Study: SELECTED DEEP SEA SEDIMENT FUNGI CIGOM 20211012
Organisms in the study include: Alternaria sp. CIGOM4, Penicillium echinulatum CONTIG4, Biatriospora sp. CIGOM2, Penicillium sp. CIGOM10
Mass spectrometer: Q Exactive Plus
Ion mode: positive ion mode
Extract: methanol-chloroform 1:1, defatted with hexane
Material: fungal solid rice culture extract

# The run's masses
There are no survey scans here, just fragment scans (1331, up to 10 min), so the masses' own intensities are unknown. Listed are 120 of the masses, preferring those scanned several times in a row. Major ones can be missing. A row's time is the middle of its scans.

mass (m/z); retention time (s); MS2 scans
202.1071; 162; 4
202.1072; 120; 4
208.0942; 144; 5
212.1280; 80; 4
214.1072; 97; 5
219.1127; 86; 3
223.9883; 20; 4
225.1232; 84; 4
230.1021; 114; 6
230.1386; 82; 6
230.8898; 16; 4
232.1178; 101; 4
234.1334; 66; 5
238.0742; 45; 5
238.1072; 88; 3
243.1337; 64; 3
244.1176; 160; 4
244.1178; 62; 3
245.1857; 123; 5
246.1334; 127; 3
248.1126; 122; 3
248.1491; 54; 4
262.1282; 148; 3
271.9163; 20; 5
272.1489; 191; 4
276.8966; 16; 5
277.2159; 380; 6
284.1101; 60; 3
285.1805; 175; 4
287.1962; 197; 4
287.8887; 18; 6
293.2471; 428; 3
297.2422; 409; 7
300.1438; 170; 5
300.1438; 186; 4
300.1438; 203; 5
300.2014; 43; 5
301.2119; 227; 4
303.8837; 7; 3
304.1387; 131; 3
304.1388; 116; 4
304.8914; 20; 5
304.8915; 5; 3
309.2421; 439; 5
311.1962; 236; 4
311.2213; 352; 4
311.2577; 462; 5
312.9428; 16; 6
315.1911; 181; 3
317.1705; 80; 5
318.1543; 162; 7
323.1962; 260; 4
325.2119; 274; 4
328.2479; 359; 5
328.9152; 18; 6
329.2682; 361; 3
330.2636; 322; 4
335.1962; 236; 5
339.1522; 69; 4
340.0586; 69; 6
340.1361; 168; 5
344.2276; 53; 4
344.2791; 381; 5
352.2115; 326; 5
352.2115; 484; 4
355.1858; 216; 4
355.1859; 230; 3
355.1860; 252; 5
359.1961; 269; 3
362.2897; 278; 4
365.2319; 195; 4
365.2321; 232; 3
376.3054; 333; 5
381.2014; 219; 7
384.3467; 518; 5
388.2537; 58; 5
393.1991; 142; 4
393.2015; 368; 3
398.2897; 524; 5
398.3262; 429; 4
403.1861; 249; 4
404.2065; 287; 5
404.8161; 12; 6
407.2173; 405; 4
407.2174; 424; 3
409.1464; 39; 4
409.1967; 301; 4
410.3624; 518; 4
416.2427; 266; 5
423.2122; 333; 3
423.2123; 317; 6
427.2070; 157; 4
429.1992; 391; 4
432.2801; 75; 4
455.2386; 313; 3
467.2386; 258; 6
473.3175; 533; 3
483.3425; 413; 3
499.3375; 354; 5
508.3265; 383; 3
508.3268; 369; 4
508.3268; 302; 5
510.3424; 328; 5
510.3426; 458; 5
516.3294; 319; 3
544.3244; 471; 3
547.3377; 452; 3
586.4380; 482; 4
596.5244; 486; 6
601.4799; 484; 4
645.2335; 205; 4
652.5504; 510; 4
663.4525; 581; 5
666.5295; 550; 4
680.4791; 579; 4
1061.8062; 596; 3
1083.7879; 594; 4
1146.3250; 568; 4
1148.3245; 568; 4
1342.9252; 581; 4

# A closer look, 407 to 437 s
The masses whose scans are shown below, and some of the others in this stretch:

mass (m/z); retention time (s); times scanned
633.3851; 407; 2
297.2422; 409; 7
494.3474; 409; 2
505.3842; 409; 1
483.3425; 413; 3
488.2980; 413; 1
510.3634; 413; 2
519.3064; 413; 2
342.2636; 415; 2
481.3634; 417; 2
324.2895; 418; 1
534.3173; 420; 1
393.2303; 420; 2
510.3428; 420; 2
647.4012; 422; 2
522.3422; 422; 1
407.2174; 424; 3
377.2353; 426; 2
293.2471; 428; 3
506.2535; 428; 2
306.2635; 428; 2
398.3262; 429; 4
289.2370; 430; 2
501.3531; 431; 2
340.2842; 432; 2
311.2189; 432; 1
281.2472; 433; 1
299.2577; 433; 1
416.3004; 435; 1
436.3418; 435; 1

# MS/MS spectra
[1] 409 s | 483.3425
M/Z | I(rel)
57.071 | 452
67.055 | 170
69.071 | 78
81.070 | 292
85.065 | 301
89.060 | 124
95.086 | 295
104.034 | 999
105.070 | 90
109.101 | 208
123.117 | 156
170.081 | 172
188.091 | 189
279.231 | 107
Likely formula C26H43NO6 ([M+NH4]+, ion C26H47N2O6+).
Peaks:
  57.071: C4H9+
  67.055: C5H7+
  69.071: C5H9+
  81.070: C6H9+
  85.065: C5H9O+
  95.086: C7H11+
  104.034: C3H6NO3+
  105.070: C8H9+
  109.101: C8H13+
  123.117: C9H15+
  170.081: C8H12NO3+
  188.091: C8H14NO4+

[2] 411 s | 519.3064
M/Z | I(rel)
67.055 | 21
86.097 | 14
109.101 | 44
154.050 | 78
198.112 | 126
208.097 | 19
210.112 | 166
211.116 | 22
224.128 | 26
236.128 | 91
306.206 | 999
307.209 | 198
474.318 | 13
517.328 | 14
Ion formula probably C28H43N2O7+. This ion alone may not settle the call.

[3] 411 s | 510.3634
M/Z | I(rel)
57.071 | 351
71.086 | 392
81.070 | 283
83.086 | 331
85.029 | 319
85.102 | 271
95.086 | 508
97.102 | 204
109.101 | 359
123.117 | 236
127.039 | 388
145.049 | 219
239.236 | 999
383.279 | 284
[M+NH4]+ of C25H48O9; a weak lead is CCCCCCCCCCCCCCCC(=O)OCC1OC(OCC(O)CO)C(O)C(O)C1O or something close to it.
Candidates for C25H48O9 [M+NH4]+, with the chance of each:
  CCCCCCCCCCCCCCCC(=O)OCC1OC(OCC(O)CO)C(O)C(O)C1O (23%)
  something else (77%)
Peaks:
  57.071: C4H9+
  71.086: C5H11+
  81.070: C6H9+
  83.086: C6H11+
  85.029: C4H5O2+
  85.102: C6H13+
  95.086: C7H11+
  97.102: C7H13+
  109.101: C8H13+
  123.117: C9H15+
  127.039: C6H7O3+
  145.049: C6H9O4+
  239.236: C16H31O+

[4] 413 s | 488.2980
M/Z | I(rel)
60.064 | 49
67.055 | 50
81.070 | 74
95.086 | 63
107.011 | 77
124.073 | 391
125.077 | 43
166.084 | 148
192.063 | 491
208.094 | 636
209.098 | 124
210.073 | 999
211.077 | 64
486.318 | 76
Elutes with scan 1, and the two masses fit one molecule, C26H43NO6, as [M+NH4]+ there and [M+Na]+ here. So this ion is probably C26H43NNaO6+.
Peaks:
  67.055: C5H7+
  81.070: C6H9+
  95.086: C7H11+
  107.011: C4H4NaO2+
  124.073: C5H11NNaO+
  166.084: C7H13NNaO2+
  192.063: C8H11NNaO3+
  208.094: C9H15NNaO3+
  210.073: C8H13NNaO4+

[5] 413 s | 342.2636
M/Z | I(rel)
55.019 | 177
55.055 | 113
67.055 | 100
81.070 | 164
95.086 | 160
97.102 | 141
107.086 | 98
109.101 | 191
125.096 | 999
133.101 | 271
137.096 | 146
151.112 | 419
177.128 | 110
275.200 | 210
Likely formula C19H32O4 ([M+NH4]+, ion C19H36NO4+). Likely class: Fatty Acyls.
Peaks:
  55.019: C3H3O+
  55.055: C4H7+
  67.055: C5H7+
  81.070: C6H9+
  95.086: C7H11+
  97.102: C7H13+
  107.086: C8H11+
  109.101: C8H13+
  125.096: C8H13O+
  133.101: C10H13+
  137.096: C9H13O+
  151.112: C10H15O+
  177.128: C12H17O+

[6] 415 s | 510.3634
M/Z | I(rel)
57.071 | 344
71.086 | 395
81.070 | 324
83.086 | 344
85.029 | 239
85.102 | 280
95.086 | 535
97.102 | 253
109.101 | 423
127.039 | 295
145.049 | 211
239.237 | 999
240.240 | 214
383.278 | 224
[M+NH4]+ of C25H48O9; a weak lead is CCCCCCCCCCCCCCCC(=O)OCC1OC(OCC(O)CO)C(O)C(O)C1O or something close to it.
Candidates for C25H48O9 [M+NH4]+, with the chance of each:
  CCCCCCCCCCCCCCCC(=O)OCC1OC(OCC(O)CO)C(O)C(O)C1O (23%)
  something else (77%)
Peaks:
  57.071: C4H9+
  71.086: C5H11+
  81.070: C6H9+
  83.086: C6H11+
  85.029: C4H5O2+
  85.102: C6H13+
  95.086: C7H11+
  97.102: C7H13+
  109.101: C8H13+
  127.039: C6H7O3+
  145.049: C6H9O4+
  239.237: C16H31O+

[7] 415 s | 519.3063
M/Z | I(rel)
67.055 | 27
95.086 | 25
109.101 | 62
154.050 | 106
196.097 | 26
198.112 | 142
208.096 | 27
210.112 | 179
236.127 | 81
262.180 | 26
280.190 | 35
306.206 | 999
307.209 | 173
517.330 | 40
Fragments with one fitting formula: 154.050 C7H8NO3+, 109.101 C8H13+. No confident formula. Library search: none.

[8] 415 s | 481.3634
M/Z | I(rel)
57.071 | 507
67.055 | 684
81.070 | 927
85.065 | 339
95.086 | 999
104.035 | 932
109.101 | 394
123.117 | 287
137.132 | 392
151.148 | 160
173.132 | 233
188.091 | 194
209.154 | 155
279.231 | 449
Formula candidates: C27H49N2O5+ 0.52. Under C27H49N2O5+: assigned product ions: 209.154 C13H21O2+, 188.091 C8H14NO4+, 173.132 C13H17+, 151.148 C11H19+, 137.132 C10H17+, 123.117 C9H15+, 109.101 C8H13+, 104.035 C3H6NO3+, 95.086 C7H11+, 85.065 C5H9O+, 81.070 C6H9+, 67.055 C5H7+, 57.071 C4H9+. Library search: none.

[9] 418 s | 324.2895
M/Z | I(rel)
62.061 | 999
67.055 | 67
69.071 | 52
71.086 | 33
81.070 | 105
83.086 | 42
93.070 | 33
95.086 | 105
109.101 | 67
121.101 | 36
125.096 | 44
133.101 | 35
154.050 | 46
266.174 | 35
A weak lead: NAE 18:2, C20H37NO2, [M+H]+.
Peaks:
  62.061: C2H8NO+
  67.055: C5H7+
  69.071: C5H9+
  81.070: C6H9+
  83.086: C6H11+
  95.086: C7H11+
  109.101: C8H13+
  125.096: C8H13O+

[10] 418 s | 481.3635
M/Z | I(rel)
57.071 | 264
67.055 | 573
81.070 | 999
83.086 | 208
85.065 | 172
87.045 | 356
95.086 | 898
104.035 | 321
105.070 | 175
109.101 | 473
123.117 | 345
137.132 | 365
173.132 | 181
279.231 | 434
Fragments with one fitting formula: 137.132 C10H17+, 123.117 C9H15+, 109.101 C8H13+, 105.070 C8H9+, 104.035 C3H6NO3+, 95.086 C7H11+, 87.045 C4H7O2+, 85.065 C5H9O+, 81.070 C6H9+. No confident formula. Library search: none.

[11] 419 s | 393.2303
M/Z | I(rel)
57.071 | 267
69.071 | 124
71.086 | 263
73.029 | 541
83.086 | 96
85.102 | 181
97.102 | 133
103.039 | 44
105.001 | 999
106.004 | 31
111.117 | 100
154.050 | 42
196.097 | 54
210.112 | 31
Fragments with one fitting formula: 111.117 C8H15+, 97.102 C7H13+, 85.102 C6H13+, 83.086 C6H11+. No confident formula. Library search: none.

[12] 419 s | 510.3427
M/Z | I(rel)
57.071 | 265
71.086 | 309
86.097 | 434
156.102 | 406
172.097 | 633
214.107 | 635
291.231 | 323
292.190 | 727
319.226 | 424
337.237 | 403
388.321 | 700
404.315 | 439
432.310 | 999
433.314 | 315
Fragments with one fitting formula: 86.097 C5H12N+. Often a marker: 86.097 (leucine or isoleucine immonium); isomers are possible. No confident formula. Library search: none.

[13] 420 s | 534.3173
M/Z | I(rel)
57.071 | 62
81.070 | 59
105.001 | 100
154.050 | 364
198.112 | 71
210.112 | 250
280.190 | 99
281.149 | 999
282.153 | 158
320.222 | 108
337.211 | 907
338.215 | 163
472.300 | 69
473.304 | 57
Fragments with one fitting formula: 154.050 C7H8NO3+, 81.070 C6H9+. No confident formula. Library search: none.

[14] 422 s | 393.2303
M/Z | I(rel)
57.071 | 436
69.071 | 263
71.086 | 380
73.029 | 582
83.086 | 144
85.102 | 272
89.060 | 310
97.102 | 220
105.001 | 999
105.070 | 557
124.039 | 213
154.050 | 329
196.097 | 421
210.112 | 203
Fragments with one fitting formula: 124.039 C6H6NO2+, 105.070 C8H9+, 97.102 C7H13+, 89.060 C4H9O2+, 85.102 C6H13+, 83.086 C6H11+. Often a marker: 89.060 (polyethylene glycol unit); isomers are possible. No confident formula. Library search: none.

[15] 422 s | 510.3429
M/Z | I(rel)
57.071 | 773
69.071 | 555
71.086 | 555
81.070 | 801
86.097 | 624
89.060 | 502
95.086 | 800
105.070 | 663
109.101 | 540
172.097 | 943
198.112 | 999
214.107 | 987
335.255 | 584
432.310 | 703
Fragments with one fitting formula: 109.101 C8H13+, 105.070 C8H9+, 95.086 C7H11+, 89.060 C4H9O2+, 86.097 C5H12N+, 81.070 C6H9+. Often a marker: 89.060 (polyethylene glycol unit); isomers are possible. No confident formula. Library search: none.

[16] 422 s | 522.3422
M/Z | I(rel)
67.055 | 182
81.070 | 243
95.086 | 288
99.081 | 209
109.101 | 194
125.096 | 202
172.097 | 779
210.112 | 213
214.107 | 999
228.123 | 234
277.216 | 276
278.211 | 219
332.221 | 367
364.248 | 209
Ion formula probably C29H48NO7+.
Peaks:
  67.055: C5H7+
  81.070: C6H9+
  95.086: C7H11+
  99.081: C6H11O+
  109.101: C8H13+
  125.096: C8H13O+
  172.097: C8H14NO3+
  214.107: C10H16NO4+
  228.123: C11H18NO4+
  278.211: C17H28NO2+

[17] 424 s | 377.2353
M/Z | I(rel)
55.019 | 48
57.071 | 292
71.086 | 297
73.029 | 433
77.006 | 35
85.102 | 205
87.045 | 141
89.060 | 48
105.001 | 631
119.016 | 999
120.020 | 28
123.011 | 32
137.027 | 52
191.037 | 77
Likely formula C19H36O5S ([M+H]+, ion C19H37O5S+). Likely class: Carboxylic acids and derivatives.
Peaks:
  55.019: C3H3O+
  57.071: C4H9+
  71.086: C5H11+
  73.029: C3H5O2+
  85.102: C6H13+
  87.045: C4H7O2+
  105.001: C3H5O2S+
  119.016: C4H7O2S+
  137.027: C4H9O3S+
  191.037: C7H11O4S+

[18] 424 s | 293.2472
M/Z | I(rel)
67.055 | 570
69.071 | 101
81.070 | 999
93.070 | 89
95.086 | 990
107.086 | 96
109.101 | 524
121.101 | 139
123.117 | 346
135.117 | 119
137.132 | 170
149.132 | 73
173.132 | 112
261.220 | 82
A weak lead: FA 18:3 methyl ester, C19H32O2, [M+H]+.
Peaks:
  67.055: C5H7+
  69.071: C5H9+
  81.070: C6H9+
  93.070: C7H9+
  95.086: C7H11+
  107.086: C8H11+
  109.101: C8H13+
  121.101: C9H13+
  123.117: C9H15+
  135.117: C10H15+
  137.132: C10H17+
  149.132: C11H17+

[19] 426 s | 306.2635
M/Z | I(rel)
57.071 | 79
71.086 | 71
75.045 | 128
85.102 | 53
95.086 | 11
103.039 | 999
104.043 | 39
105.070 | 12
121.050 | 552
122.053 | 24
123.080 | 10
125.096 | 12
Likely formula C16H32O4 ([M+NH4]+, ion C16H36NO4+).
Peaks:
  57.071: C4H9+
  71.086: C5H11+
  75.045: C3H7O2+
  85.102: C6H13+
  103.039: C4H7O3+
  121.050: C4H9O4+

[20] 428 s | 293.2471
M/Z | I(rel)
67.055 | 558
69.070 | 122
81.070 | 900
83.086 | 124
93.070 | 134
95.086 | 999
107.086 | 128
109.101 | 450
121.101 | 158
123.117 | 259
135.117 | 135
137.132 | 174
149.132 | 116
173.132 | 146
A weak lead: FA 18:3 methyl ester, C19H32O2, [M+H]+.
Peaks:
  67.055: C5H7+
  69.070: C5H9+
  81.070: C6H9+
  83.086: C6H11+
  93.070: C7H9+
  95.086: C7H11+
  107.086: C8H11+
  109.101: C8H13+
  121.101: C9H13+
  123.117: C9H15+
  135.117: C10H15+
  137.132: C10H17+
  149.132: C11H17+

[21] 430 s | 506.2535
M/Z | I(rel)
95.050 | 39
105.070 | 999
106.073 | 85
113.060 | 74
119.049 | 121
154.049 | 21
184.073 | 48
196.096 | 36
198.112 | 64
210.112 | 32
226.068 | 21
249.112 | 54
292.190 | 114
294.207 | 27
Likely formula C30H32O6 ([M+NH4]+, ion C30H36NO6+).
Candidates for C30H32O6 [M+NH4]+, with the chance of each:
  Cc1ccc(C2OCC(C3OC(c4ccc(C)cc4)OC4COC(c5ccc(C)cc5)OC43)O2)cc1 (18%)
  something else (82%)
Peaks:
  105.070: C8H9+
  113.060: C6H9O2+
  119.049: C8H7O+
  198.112: C10H16NO3+

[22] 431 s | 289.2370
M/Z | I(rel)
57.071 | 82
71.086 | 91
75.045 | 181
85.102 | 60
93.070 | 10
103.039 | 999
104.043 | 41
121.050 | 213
Appears at about the same time as scan 19, and the two masses fit one molecule, C16H32O4, as [M+NH4]+ there and [M+H]+ here. So this ion is probably C16H33O4+.
Candidates for C16H32O4 [M+H]+, with the chance of each:
  dodecyl 2-(2-hydroxyethoxy)acetate, CCCCCCCCCCCCOC(=O)COCCO (13%)
  something else (87%)
Peaks:
  57.071: C4H9+
  71.086: C5H11+
  75.045: C3H7O2+
  85.102: C6H13+
  103.039: C4H7O3+
  121.050: C4H9O4+

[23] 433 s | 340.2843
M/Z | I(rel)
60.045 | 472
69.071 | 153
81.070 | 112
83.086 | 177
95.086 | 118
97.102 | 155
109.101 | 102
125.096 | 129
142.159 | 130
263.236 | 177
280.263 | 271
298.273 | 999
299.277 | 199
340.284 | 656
Likely formula C20H37NO3 ([M+H]+, ion C20H38NO3+). Likely class: Fatty Acyls.
Peaks:
  60.045: C2H6NO+
  69.071: C5H9+
  81.070: C6H9+
  83.086: C6H11+
  95.086: C7H11+
  97.102: C7H13+
  109.101: C8H13+
  125.096: C8H13O+
  142.159: C9H20N+
  280.263: C18H34NO+ loss of C2H4O2
  340.284: C20H38NO3+ (precursor)

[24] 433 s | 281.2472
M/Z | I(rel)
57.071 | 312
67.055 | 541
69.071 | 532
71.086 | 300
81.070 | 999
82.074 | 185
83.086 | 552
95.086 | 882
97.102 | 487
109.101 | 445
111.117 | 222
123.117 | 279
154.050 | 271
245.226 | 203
Ion formula C18H33O2+; adduct and structure open.
Peaks:
  57.071: C4H9+
  67.055: C5H7+
  69.071: C5H9+
  71.086: C5H11+
  81.070: C6H9+
  83.086: C6H11+
  95.086: C7H11+
  97.102: C7H13+
  109.101: C8H13+
  111.117: C8H15+
  123.117: C9H15+
  245.226: C18H29+ loss of 2 H2O

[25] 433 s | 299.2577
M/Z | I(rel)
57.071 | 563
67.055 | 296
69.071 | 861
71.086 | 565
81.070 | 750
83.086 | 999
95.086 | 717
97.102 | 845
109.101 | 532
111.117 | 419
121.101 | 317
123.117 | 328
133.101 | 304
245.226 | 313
Ion formula C18H35O3+; adduct and structure open.
Peaks:
  57.071: C4H9+
  67.055: C5H7+
  69.071: C5H9+
  71.086: C5H11+
  81.070: C6H9+
  83.086: C6H11+
  95.086: C7H11+
  97.102: C7H13+
  109.101: C8H13+
  111.117: C8H15+
  121.101: C9H13+
  123.117: C9H15+
  133.101: C10H13+
  245.226: C18H29+ loss of 3 H2O

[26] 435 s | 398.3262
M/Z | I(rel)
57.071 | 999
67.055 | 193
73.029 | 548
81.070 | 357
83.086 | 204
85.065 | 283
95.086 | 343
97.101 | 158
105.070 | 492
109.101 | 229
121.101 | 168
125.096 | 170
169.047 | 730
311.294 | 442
Likely formula C23H40O4 ([M+NH4]+, ion C23H44NO4+).
Peaks:
  57.071: C4H9+
  67.055: C5H7+
  73.029: C3H5O2+
  81.070: C6H9+
  83.086: C6H11+
  85.065: C5H9O+
  95.086: C7H11+
  97.101: C7H13+
  105.070: C8H9+
  109.101: C8H13+
  121.101: C9H13+
  125.096: C8H13O+

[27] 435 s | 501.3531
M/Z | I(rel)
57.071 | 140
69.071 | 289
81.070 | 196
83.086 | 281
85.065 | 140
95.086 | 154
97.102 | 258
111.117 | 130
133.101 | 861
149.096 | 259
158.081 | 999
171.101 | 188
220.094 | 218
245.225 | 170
Fragments with one fitting formula: 133.101 C10H13+, 111.117 C8H15+, 97.102 C7H13+, 95.086 C7H11+, 85.065 C5H9O+, 83.086 C6H11+, 81.070 C6H9+. No confident formula. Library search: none.

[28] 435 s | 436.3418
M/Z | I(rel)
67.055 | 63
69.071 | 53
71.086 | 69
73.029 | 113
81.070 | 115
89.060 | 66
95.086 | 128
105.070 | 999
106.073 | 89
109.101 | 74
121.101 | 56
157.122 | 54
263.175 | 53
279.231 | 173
Likely formula C26H42O4 ([M+NH4]+, ion C26H46NO4+).
Peaks:
  67.055: C5H7+
  69.071: C5H9+
  71.086: C5H11+
  73.029: C3H5O2+
  81.070: C6H9+
  95.086: C7H11+
  105.070: C8H9+
  109.101: C8H13+
  121.101: C9H13+
  157.122: C9H17O2+

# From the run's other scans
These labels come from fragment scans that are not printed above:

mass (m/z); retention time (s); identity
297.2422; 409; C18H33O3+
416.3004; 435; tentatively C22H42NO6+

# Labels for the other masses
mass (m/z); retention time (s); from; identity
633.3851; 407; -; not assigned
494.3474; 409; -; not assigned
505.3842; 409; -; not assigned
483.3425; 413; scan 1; probably C26H43NO6 [M+NH4]+
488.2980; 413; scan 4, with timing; probably [M+Na]+ of the molecule that gives 483.3425 (C26H43NO6)
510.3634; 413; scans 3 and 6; tentatively CCCCCCCCCCCCCCCC(=O)OCC1OC(OCC(O)CO)C(O)C(O)C1O or an isomer, C25H48O9 [M+NH4]+
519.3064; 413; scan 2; tentatively C28H43N2O7+
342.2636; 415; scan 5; probably C19H32O4 [M+NH4]+
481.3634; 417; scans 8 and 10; not assigned
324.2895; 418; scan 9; tentatively NAE 18:2, C20H37NO2 [M+H]+
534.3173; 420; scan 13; not assigned
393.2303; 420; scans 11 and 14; not assigned
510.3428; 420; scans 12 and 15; not assigned
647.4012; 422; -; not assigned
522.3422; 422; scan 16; tentatively C29H48NO7+
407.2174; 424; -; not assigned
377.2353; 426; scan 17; probably C19H36O5S [M+H]+
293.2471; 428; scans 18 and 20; tentatively FA 18:3 methyl ester, C19H32O2 [M+H]+
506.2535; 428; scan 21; probably C30H32O6 [M+NH4]+
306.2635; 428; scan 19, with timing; probably [M+NH4]+ of the molecule that gives 289.2370 (C16H32O4)
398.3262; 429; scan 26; probably C23H40O4 [M+NH4]+
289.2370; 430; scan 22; probably C16H32O4 [M+H]+
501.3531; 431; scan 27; not assigned
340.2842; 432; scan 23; probably C20H37NO3 [M+H]+
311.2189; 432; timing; probably [M+Na]+ of the molecule that gives 289.2370 (C16H32O4)
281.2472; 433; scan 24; C18H33O2+
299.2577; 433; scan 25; C18H35O3+
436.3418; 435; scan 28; probably C26H42O4 [M+NH4]+

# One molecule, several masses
- At 413 s, 2 masses probably come from one molecule, C26H43NO6: 483.3425 [M+NH4]+ and 488.2980 [M+Na]+.
- At 430 s, 3 masses probably come from one molecule, C16H32O4: 289.2370 [M+H]+, 311.2189 [M+Na]+ and 306.2635 [M+NH4]+.